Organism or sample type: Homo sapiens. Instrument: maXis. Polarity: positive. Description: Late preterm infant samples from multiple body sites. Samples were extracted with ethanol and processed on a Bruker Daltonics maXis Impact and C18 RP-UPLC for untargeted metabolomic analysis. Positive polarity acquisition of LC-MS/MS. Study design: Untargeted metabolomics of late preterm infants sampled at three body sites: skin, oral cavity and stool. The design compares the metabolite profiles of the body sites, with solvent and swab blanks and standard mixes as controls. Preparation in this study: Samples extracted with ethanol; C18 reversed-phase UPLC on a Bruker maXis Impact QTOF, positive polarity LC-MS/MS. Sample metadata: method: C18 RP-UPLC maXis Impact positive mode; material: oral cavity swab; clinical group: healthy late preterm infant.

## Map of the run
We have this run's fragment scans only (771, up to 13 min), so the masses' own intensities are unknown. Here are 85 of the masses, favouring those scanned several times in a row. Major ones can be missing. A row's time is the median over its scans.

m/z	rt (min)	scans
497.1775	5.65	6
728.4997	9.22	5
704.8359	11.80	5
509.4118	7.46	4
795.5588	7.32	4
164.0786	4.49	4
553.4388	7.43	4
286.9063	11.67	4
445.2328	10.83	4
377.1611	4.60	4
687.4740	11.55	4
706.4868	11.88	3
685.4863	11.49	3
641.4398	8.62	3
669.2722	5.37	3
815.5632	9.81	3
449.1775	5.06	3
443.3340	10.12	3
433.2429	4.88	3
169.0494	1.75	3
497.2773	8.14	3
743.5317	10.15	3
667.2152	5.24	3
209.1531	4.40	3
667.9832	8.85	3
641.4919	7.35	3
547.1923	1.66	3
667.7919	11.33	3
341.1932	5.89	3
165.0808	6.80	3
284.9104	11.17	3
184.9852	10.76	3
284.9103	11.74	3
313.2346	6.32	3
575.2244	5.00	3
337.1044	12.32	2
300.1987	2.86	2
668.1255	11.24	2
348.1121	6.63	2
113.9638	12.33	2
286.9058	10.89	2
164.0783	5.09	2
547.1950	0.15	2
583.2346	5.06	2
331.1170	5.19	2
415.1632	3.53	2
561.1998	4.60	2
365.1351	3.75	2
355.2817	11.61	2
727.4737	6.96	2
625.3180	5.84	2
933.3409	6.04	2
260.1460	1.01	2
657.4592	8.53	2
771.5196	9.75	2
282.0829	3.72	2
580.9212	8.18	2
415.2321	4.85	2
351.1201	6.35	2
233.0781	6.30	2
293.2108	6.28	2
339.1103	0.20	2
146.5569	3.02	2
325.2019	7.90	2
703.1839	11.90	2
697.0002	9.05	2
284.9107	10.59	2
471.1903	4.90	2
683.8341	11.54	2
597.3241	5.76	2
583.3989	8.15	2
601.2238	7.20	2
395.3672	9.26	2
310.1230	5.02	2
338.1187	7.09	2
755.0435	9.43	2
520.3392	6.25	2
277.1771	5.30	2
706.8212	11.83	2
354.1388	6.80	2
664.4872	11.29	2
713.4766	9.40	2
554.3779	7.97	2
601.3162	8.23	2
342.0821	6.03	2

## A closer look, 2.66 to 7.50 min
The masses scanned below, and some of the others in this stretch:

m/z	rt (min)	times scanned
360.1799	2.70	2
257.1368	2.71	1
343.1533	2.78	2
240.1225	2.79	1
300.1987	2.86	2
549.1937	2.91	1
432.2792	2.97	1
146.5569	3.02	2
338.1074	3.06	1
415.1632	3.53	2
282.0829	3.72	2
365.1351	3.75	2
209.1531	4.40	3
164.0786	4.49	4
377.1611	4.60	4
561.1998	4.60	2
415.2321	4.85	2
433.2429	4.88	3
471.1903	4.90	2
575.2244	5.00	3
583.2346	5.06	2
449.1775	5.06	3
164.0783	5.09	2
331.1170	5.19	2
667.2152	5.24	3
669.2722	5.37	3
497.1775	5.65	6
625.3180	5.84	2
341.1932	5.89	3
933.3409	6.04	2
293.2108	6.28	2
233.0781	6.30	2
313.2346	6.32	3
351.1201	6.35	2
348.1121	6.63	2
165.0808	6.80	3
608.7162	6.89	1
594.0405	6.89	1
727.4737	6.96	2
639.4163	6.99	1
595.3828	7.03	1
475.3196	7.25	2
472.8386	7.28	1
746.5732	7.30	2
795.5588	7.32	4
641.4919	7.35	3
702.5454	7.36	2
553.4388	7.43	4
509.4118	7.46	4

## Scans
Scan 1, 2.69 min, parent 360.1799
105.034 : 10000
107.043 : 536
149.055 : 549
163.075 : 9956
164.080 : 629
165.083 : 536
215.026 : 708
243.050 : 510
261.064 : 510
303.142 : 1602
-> Tentatively Di(propylene glycol) dibenzoate, CC(COCC(C)OC(=O)c1ccccc1)OC(=O)c1ccccc1 (C20H22O5, [M+NH4]+). Class: Benzene and substituted derivatives.
Assigned peaks:
- 105.034: C7H5O+
- 163.075: C10H11O2+
Ranked candidates for C20H22O5 [M+NH4]+:
- 0.61 Di(propylene glycol) dibenzoate, CC(COCC(C)OC(=O)c1ccccc1)OC(=O)c1ccccc1
- 0.14 2-(2-benzoyloxypropoxy)propyl benzoate, CC(COC(=O)c1ccccc1)OCC(C)OC(=O)c1ccccc1
- 0.06 2-(1-benzoyloxypropan-2-yloxy)propyl benzoate, CC(COC(=O)c1ccccc1)OC(C)COC(=O)c1ccccc1
- 0.04 3-(3-benzoyloxypropoxy)propyl benzoate, O=C(OCCCOCCCOC(=O)c1ccccc1)c1ccccc1
- 0.15 something else

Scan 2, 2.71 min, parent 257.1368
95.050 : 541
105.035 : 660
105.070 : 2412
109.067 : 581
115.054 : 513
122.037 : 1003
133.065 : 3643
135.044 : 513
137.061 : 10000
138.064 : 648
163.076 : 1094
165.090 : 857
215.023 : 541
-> Tentatively 2-[4-(3-Hydroxypropyl)-2-methoxyphenoxy]-1,3-propanediol, COc1cc(CCCO)ccc1OC(CO)CO (C13H20O5, [M+H]+).
Assigned peaks:
- 95.050: C6H7O+
- 105.035: C7H5O+
- 105.070: C8H9+
- 109.067: C7H9O+
- 115.054: C9H7+
- 133.065: C9H9O+
- 135.044: C8H7O2+
- 137.061: C8H9O2+
- 163.076: C10H11O2+
- 165.090: C10H13O2+
Ranked candidates for C13H20O5 [M+H]+:
- 0.62 2-[4-(3-Hydroxypropyl)-2-methoxyphenoxy]-1,3-propanediol, COc1cc(CCCO)ccc1OC(CO)CO
- 0.38 something else

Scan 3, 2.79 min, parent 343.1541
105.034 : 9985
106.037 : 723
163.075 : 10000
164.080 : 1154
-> Tentatively Di(propylene glycol) dibenzoate, CC(COCC(C)OC(=O)c1ccccc1)OC(=O)c1ccccc1 (C20H22O5, [M+H]+). Class: Benzene and substituted derivatives.
Assigned peaks:
- 105.034: C7H5O+
- 163.075: C10H11O2+
Ranked candidates for C20H22O5 [M+H]+:
- 0.60 Di(propylene glycol) dibenzoate, CC(COCC(C)OC(=O)c1ccccc1)OC(=O)c1ccccc1
- 0.11 2-(2-benzoyloxypropoxy)propyl benzoate, CC(COC(=O)c1ccccc1)OCC(C)OC(=O)c1ccccc1
- 0.10 3-(3-benzoyloxypropoxy)propyl benzoate, O=C(OCCCOCCCOC(=O)c1ccccc1)c1ccccc1
- 0.09 2-(1-benzoyloxypropan-2-yloxy)propyl benzoate, CC(COC(=O)c1ccccc1)OC(C)COC(=O)c1ccccc1
- 0.10 something else

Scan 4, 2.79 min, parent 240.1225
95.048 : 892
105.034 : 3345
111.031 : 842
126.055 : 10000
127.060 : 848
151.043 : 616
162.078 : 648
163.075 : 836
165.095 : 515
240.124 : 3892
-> Tentative composition C12H18NO4+.
Assigned peaks:
- 95.048: C6H7O+
- 105.034: C7H5O+
- 126.055: C6H8NO2+
- 163.075: C10H11O2+
- 240.124: C12H18NO4+ (precursor)

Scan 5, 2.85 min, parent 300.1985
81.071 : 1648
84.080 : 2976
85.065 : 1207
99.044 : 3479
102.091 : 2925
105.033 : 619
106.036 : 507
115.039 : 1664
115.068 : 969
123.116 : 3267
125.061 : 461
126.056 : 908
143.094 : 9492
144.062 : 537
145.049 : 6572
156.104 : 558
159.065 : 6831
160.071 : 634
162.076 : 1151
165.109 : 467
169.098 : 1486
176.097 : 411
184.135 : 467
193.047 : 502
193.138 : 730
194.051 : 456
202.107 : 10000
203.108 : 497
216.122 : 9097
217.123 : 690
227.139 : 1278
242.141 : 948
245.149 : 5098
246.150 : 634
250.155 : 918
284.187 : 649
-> Low-mass fragments fit 156.104 C8H14NO2+, 84.080 C5H10N+, 81.071 C6H9+.

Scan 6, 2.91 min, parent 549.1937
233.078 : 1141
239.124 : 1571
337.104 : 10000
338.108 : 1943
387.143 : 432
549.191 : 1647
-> Candidate ion formulas, none certain: C22H33N2O14+ 0.15.

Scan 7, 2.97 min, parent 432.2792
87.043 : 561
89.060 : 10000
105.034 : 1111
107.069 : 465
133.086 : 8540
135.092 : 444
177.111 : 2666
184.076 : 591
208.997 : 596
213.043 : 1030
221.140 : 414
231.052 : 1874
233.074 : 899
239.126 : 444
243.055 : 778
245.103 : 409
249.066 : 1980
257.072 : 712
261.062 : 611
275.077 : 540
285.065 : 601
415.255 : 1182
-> Likely Nonaethylene glycol, OCCOCCOCCOCCOCCOCCOCCOCCOCCO (C18H38O10, [M+NH4]+). Class: Organooxygen compounds.
Assigned peaks:
- 87.043: C4H7O2+
- 89.060: C4H9O2+ (*CCOCCO)
- 105.034: C7H5O+
- 107.069: C4H11O3+ (*OCCOCCO)
- 133.086: C6H13O3+ (*CCOCCOCCO)
- 177.111: C8H17O4+ (*CCOCCOCCOCCO)
- 184.076: C12H10NO+
- 221.140: C10H21O5+ (*CCOCCOCCOCCOCCO)
- 415.255: C18H39O10+
Ranked candidates for C18H38O10 [M+NH4]+:
- 0.83 Nonaethylene glycol, OCCOCCOCCOCCOCCOCCOCCOCCOCCO
- 0.17 something else

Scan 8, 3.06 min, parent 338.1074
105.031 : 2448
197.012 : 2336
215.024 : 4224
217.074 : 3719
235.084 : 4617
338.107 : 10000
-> Tentative composition C18H18NaO5+. What was isolated is the M+1 isotope of that ion.

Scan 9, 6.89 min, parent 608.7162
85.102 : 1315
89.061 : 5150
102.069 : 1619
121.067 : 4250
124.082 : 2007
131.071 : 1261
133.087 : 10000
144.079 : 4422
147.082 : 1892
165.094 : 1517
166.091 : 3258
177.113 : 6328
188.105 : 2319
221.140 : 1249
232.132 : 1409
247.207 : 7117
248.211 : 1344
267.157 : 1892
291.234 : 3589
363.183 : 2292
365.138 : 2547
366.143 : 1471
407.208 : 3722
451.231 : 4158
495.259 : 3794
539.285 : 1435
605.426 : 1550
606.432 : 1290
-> Low-mass fragments fit 89.061 C4H9O2+, 85.102 C6H13+.

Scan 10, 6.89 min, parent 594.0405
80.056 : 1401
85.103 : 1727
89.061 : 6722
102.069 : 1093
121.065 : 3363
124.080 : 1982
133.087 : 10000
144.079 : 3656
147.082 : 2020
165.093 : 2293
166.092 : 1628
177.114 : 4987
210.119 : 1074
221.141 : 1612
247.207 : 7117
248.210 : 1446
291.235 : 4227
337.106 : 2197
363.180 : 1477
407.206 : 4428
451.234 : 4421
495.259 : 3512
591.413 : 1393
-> Low-mass fragments fit 89.061 C4H9O2+, 85.103 C6H13+.

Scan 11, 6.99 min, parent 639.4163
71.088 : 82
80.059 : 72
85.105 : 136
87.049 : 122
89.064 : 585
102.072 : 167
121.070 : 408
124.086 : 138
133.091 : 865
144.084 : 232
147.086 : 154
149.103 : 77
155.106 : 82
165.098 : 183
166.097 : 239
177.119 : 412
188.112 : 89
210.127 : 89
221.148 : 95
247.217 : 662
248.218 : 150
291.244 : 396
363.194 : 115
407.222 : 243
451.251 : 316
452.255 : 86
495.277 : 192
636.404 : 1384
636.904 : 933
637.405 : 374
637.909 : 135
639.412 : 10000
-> Tentative composition C33H60NaO10+. This scan alone may not settle the call.

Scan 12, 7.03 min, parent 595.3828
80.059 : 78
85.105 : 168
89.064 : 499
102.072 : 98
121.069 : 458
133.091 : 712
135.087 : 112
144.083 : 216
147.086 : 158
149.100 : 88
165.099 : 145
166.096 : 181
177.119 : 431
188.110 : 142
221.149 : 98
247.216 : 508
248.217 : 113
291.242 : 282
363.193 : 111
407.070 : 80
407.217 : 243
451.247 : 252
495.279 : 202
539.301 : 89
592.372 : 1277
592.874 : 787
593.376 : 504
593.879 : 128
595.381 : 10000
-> Tentative composition C31H56NaO9+. This scan alone may not settle the call.

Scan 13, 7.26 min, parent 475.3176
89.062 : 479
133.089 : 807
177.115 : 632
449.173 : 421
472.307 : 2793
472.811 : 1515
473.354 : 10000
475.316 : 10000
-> Tentative composition C27H43N2O5+. The call may need more than this one scan. Much of the strong signal is not assigned to this ion.

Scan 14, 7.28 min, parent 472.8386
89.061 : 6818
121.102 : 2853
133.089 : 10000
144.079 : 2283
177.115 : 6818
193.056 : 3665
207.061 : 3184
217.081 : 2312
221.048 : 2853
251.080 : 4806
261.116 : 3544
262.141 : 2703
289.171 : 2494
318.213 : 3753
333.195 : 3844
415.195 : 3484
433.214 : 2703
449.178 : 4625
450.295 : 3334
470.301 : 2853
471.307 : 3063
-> Low-mass fragments fit 121.102 C9H13+, 89.061 C4H9O2+.

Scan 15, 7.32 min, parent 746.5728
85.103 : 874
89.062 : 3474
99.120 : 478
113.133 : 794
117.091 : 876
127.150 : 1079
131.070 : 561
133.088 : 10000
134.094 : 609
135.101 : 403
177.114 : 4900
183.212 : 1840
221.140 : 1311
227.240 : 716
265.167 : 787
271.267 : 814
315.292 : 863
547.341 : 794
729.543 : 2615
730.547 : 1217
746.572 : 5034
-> C37H80NO13+; most likely C37H76O13 as [M+NH4]+. No structure assigned. Class: Organooxygen compounds. This scan alone may not settle the call.
Assigned peaks:
- 89.062: C4H9O2+
- 113.133: C8H17+
- 117.091: C6H13O2+
- 127.150: C9H19+
- 131.070: C6H11O3+
- 133.088: C6H13O3+
- 135.101: C6H15O3+
- 177.114: C8H17O4+
- 183.212: C13H27+
- 221.140: C10H21O5+
- 227.240: C15H31O+
- 265.167: C12H25O6+
- 315.292: C19H39O3+
- 729.543: C37H77O13+
- 746.572: C37H80NO13+ (precursor)
Ranked candidates for C37H76O13 [M+NH4]+:
- 0.32 CCCCCCCCCCCCCOCCOCCOCCOCCOCCOCCOCCOCCOCCOCCOCCOCCO
- 0.68 something else

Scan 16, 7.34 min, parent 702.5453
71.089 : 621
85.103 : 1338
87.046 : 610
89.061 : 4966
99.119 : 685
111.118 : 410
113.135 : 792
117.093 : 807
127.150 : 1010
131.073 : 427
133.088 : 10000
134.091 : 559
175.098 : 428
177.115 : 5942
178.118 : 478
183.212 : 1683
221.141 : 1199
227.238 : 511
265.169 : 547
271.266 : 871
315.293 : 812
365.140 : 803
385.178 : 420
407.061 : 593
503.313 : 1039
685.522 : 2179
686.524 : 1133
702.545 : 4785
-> Tentative composition C35H76NO12+. This scan alone may not settle the call.
Assigned peaks:
- 85.103: C6H13+
- 87.046: C4H7O2+
- 89.061: C4H9O2+
- 99.119: C7H15+
- 111.118: C8H15+
- 117.093: C6H13O2+
- 133.088: C6H13O3+
- 175.098: C8H15O4+
- 183.212: C13H27+
- 221.141: C10H21O5+
- 227.238: C15H31O+
- 271.266: C17H35O2+
- 702.545: C35H76NO12+ (precursor)

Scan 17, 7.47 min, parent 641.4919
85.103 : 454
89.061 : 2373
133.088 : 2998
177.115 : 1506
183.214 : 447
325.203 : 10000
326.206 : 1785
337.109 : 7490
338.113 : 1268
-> C33H69O11+; most likely C33H68O11 as [M+H]+. No structure assigned. Class: Organooxygen compounds. This scan alone may not settle the call.
Assigned peaks:
- 85.103: C6H13+
- 89.061: C4H9O2+
- 133.088: C6H13O3+
- 325.203: C18H29O5+
Ranked candidates for C33H68O11 [M+H]+:
- 0.27 C13-Alcohol-10-ethoxylate, CCCCCCCCCCCCCOCCOCCOCCOCCOCCOCCOCCOCCOCCOCCO
- 0.73 something else

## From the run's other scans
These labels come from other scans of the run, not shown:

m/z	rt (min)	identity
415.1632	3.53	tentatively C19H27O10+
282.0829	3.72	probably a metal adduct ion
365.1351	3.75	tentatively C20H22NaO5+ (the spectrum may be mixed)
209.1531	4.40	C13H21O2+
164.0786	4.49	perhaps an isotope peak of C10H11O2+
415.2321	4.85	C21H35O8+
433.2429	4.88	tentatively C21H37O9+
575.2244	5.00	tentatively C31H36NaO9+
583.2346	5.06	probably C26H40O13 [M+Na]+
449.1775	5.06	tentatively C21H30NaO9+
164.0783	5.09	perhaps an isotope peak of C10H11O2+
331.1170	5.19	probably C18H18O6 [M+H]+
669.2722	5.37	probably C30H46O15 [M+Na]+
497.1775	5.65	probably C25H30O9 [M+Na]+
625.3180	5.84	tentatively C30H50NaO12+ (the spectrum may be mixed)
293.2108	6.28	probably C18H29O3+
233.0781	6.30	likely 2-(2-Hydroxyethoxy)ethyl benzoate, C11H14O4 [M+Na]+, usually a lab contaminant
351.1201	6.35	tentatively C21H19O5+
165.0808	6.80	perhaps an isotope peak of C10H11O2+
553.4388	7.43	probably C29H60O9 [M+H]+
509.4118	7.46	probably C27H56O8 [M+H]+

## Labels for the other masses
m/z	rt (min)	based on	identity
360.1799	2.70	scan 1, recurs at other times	tentatively Di(propylene glycol) dibenzoate, C20H22O5 [M+NH4]+, usually a lab contaminant (perhaps background, or a peak's tail)
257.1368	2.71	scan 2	tentatively 2-[4-(3-Hydroxypropyl)-2-methoxyphenoxy]-1,3-propanediol, C13H20O5 [M+H]+
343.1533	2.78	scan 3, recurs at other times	tentatively Di(propylene glycol) dibenzoate, C20H22O5 [M+H]+, usually a lab contaminant (perhaps background, or a peak's tail)
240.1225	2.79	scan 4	tentatively C12H18NO4+
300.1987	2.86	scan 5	unknown
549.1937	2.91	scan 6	unknown
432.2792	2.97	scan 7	likely Nonaethylene glycol, C18H38O10 [M+NH4]+, usually a lab contaminant
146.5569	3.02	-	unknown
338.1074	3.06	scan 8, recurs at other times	perhaps an isotope peak of C18H18NaO5+ (perhaps background, or a peak's tail)
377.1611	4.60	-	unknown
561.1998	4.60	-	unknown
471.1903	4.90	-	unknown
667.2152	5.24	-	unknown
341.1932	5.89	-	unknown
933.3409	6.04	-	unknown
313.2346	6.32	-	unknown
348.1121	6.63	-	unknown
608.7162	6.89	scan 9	unknown
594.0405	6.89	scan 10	unknown
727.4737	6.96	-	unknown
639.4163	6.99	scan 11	tentatively C33H60NaO10+
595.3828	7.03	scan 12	tentatively C31H56NaO9+
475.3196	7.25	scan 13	tentatively C27H43N2O5+ (the spectrum may be mixed)
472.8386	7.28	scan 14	unknown
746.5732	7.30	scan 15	probably C37H76O13 [M+NH4]+
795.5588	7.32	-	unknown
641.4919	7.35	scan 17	probably C33H68O11 [M+H]+
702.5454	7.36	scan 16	tentatively C35H76NO12+